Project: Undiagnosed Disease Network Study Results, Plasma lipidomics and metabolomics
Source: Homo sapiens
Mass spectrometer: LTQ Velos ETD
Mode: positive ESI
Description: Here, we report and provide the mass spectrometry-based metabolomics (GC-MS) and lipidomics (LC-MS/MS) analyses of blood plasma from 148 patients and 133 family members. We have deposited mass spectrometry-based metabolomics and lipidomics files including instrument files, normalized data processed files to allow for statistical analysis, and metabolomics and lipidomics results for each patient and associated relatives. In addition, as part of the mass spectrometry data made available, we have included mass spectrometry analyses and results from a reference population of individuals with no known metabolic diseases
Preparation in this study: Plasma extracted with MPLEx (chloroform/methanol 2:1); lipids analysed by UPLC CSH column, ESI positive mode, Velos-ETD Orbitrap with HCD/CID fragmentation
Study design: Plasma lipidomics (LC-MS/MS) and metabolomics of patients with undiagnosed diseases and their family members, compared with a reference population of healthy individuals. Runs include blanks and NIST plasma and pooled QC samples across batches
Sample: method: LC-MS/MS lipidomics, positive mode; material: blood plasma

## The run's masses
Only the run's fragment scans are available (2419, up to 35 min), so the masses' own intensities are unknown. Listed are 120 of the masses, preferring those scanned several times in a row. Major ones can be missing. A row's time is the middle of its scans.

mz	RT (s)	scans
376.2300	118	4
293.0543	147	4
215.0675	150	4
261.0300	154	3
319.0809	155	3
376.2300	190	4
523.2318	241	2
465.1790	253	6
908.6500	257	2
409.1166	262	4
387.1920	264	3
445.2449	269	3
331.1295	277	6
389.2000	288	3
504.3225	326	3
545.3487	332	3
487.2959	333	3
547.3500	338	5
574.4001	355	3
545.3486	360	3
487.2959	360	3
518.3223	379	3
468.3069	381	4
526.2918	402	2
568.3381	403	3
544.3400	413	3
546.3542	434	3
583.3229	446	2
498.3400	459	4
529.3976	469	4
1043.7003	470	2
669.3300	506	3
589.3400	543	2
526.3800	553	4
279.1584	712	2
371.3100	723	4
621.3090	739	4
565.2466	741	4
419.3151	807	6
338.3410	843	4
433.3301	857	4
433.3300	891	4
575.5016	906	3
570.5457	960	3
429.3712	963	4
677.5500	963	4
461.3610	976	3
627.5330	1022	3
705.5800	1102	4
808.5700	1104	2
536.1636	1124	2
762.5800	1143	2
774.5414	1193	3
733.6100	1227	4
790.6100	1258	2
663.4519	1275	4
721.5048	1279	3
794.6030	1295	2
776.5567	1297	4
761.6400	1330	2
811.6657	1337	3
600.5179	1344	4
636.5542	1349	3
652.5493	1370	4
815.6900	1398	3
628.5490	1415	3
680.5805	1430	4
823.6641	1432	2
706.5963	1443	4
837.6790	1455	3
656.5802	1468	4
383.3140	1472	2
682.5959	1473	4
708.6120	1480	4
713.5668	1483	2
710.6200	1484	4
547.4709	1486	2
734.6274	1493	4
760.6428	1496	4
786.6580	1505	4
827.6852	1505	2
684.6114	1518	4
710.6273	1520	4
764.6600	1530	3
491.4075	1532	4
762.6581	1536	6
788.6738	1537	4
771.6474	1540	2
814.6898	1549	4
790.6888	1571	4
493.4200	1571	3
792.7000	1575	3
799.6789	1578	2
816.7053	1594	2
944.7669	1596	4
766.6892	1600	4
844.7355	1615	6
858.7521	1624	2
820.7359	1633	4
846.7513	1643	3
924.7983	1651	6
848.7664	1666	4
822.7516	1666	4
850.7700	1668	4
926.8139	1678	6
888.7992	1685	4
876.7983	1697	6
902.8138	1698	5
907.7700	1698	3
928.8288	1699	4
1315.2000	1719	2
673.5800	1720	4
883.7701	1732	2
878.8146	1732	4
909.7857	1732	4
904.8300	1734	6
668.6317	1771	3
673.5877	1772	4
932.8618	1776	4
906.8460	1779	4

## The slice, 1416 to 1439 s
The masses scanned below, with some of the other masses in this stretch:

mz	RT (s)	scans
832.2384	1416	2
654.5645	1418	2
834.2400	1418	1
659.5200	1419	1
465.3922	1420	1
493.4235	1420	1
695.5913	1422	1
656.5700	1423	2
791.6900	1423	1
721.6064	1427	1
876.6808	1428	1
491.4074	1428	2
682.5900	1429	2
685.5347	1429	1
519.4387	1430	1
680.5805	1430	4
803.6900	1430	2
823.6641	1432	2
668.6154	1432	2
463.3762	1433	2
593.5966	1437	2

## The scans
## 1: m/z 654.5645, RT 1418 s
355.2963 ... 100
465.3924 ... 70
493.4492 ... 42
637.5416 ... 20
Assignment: Composition C39H76NO6+; not identified further.

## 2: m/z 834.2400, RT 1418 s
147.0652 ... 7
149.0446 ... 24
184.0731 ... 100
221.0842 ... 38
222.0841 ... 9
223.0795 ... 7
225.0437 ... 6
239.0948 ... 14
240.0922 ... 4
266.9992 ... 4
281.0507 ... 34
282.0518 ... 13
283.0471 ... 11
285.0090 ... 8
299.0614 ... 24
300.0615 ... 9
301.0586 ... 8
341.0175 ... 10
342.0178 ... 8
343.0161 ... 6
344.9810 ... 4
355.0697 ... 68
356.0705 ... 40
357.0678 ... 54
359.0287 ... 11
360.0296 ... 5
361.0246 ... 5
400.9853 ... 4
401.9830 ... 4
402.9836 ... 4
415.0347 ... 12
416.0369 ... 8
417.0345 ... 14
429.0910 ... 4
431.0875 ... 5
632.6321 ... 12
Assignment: Fragments with one fitting formula: 149.0446 C5H9O5+, 147.0652 C6H11O4+.

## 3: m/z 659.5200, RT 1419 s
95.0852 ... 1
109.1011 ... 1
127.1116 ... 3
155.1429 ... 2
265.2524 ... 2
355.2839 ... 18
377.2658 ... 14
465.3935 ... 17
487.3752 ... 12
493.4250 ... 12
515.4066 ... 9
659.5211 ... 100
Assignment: Tentative composition C39H72NaO6+.
Annotated peaks:
  95.0852: C7H11+
  109.1011: C8H13+
  127.1116: C8H15O+
  155.1429: C10H19O+
  265.2524: C18H33O+
  355.2839: C21H39O4+
  377.2658: C21H38NaO4+
  465.3935: C29H53O4+
  487.3752: C29H52NaO4+
  493.4250: C31H57O4+
  515.4066: C31H56NaO4+
  659.5211: C39H72NaO6+ (precursor)

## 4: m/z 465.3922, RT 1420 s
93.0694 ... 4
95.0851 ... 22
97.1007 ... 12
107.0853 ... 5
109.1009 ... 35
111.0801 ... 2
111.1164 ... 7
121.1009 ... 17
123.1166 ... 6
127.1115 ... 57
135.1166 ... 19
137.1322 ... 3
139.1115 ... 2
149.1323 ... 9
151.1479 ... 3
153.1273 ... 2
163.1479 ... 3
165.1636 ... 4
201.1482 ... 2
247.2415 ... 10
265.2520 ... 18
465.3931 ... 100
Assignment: Composition C29H53O4+; not identified further. Class: Glycerolipids.
Annotated peaks:
  93.0694: C7H9+
  95.0851: C7H11+
  97.1007: C7H13+
  107.0853: C8H11+
  109.1009: C8H13+
  111.1164: C8H15+
  121.1009: C9H13+
  123.1166: C9H15+
  127.1115: C8H15O+
  135.1166: C10H15+
  137.1322: C10H17+
  149.1323: C11H17+
  151.1479: C11H19+
  153.1273: C10H17O+
  163.1479: C12H19+
  165.1636: C12H21+
  247.2415: C18H31+
  265.2520: C18H33O+
  465.3931: C29H53O4+ (precursor)

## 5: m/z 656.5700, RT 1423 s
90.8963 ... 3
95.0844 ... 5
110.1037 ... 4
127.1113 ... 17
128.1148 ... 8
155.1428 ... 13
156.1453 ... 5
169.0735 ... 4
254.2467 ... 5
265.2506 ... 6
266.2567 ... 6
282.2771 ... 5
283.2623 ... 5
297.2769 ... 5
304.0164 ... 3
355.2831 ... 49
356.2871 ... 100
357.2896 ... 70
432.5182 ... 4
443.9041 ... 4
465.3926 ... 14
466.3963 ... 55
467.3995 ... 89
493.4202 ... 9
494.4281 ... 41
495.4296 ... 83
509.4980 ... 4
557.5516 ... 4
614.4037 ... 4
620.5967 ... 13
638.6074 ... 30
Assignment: Fragments with one fitting formula: 155.1428 C10H19O+, 127.1113 C8H15O+.

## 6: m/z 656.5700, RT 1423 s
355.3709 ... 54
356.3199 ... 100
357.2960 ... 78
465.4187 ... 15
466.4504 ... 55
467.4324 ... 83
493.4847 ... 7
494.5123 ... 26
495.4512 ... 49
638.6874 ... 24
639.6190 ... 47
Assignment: Tentative composition C39H76NO6+. What was isolated is the M+2 isotope of that ion.

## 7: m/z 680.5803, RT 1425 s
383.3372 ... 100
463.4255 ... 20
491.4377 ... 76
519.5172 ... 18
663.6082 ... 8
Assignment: Composition C41H78NO6+; not identified further. This scan alone may not settle the call.

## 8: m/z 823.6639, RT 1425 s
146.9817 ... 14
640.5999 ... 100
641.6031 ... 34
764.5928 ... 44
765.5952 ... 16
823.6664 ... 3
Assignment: C46H93N2NaO6P+; most likely C46H93N2O6P as [M+Na]+. No structure assigned. Class: Sphingolipids.
Annotated peaks:
  146.9817: C2H5NaO4P+
  764.5928: C43H84NNaO6P+ (loss of C3H9N)
  823.6664: C46H93N2NaO6P+ (precursor)

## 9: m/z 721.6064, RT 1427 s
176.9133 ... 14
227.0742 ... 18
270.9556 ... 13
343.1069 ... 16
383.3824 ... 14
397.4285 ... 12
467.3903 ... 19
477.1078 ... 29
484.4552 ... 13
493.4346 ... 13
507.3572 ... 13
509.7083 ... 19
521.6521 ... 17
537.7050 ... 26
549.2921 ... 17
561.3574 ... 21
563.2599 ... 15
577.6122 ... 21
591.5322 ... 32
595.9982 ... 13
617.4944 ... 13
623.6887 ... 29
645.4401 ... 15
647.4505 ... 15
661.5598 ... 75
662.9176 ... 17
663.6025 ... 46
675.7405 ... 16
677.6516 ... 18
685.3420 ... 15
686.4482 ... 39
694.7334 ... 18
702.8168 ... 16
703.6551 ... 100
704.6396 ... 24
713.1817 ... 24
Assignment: Composition C43H81N2O6+; not identified further. Another ion of the same compound would help confirm this.

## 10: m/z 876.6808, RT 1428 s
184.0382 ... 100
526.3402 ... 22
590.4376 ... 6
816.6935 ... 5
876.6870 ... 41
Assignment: Likely the lipid PC O-44:6 (C52H94NO7P, [M+H]+). This scan alone may not settle the call.
Annotated peaks:
  184.0382: C11H6NO2+
  526.3402: C29H51O6P+•
  876.6870: C52H95NO7P+ (precursor)

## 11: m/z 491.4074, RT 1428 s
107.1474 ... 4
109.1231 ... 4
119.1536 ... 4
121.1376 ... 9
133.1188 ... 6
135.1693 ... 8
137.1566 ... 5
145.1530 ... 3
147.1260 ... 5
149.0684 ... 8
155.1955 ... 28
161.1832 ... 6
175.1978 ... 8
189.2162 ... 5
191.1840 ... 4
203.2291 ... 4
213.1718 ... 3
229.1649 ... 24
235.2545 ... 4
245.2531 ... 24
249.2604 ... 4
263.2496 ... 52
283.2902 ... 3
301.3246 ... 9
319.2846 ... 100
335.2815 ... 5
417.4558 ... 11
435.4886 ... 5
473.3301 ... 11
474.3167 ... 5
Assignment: Composition C31H55O4+; not identified further. This scan alone may not settle the call.

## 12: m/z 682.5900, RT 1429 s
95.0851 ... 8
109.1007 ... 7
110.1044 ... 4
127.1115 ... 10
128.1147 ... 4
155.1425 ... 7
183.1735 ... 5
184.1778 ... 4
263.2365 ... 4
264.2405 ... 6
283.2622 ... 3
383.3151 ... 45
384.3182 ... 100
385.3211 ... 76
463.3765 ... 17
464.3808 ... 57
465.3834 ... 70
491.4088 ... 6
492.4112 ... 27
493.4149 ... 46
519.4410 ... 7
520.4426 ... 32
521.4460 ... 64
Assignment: Fragments with one fitting formula: 155.1425 C10H19O+, 127.1115 C8H15O+, 109.1007 C8H13+, 95.0851 C7H11+.

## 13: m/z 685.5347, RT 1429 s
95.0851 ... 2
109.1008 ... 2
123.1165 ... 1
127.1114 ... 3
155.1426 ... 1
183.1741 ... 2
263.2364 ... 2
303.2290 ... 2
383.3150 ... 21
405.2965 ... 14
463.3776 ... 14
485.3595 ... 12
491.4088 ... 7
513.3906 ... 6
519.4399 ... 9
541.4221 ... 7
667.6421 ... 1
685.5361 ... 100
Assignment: Tentative composition C41H74NaO6+.
Annotated peaks:
  95.0851: C7H11+
  109.1008: C8H13+
  127.1114: C8H15O+
  155.1426: C10H19O+
  183.1741: C12H23O+
  263.2364: C18H31O+
  303.2290: C18H32NaO2+
  383.3150: C23H43O4+
  405.2965: C23H42NaO4+
  463.3776: C29H51O4+
  485.3595: C29H50NaO4+
  491.4088: C31H55O4+
  513.3906: C31H54NaO4+
  519.4399: C33H59O4+
  541.4221: C33H58NaO4+
  685.5361: C41H74NaO6+ (precursor)

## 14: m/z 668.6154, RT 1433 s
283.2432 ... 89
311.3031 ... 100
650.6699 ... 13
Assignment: Composition C41H82NO5+; not identified further. This scan alone may not settle the call.

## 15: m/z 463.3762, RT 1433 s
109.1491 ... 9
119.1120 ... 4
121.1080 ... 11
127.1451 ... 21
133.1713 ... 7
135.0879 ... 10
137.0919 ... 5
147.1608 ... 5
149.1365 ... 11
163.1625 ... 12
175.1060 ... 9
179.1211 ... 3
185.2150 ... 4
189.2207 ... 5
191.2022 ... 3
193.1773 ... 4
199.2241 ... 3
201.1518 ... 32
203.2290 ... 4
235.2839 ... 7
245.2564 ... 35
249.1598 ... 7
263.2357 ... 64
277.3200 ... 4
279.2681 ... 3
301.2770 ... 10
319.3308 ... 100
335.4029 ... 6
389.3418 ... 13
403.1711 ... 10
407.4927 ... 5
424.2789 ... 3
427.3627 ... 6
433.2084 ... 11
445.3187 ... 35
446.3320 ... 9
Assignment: Tentative composition C29H51O4+.

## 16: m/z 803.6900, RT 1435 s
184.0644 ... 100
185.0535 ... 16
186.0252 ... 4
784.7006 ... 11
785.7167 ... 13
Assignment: Tentative composition C46H94N2O6P+. What was isolated is the M+2 isotope of that ion.

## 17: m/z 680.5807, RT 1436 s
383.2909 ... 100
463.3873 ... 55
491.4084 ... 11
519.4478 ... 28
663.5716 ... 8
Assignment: Tentative composition C41H78NO6+. This scan alone may not settle the call. Some main peaks are unassigned, so the spectrum may be mixed.

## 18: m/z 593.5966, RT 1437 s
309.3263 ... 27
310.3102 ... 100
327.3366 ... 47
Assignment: Likely CCCCCCCCCCCCCCCCCC(=O)NCCNC(=O)CCCCCCCCCCCCCCCCC or a close isomer (C38H76N2O2, [M+H]+).
Annotated peaks:
  309.3263: C20H41N2+
  310.3102: C20H40NO+
  327.3366: C20H43N2O+

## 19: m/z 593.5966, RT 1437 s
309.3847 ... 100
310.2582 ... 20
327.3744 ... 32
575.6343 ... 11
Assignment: Tentative composition C38H77N2O2+. This scan alone may not settle the call. Some main peaks are unassigned, so the spectrum may be mixed.

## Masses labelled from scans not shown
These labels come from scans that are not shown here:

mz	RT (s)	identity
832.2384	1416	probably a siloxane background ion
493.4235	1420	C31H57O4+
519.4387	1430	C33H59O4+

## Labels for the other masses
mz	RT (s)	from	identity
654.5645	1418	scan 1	probably C39H76NO6+
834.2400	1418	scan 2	unknown
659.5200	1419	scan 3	tentatively C39H72NaO6+
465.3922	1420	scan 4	C29H53O4+
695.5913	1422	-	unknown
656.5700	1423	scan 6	perhaps an isotope peak of C39H76NO6+
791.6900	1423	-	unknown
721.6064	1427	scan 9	probably C43H81N2O6+
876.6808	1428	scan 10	likely PC O-44:6, C52H94NO7P [M+H]+
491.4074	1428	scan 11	probably C31H55O4+
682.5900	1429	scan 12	unknown
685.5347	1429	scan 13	tentatively C41H74NaO6+
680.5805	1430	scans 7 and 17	probably C41H78NO6+
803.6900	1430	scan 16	perhaps an isotope peak of C46H94N2O6P+
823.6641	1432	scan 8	probably C46H93N2O6P [M+Na]+
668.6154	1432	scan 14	probably C41H82NO5+
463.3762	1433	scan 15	tentatively C29H51O4+
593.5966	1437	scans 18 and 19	likely CCCCCCCCCCCCCCCCCC(=O)NCCNC(=O)CCCCCCCCCCCCCCCCC or an isomer, C38H76N2O2 [M+H]+, usually a lab contaminant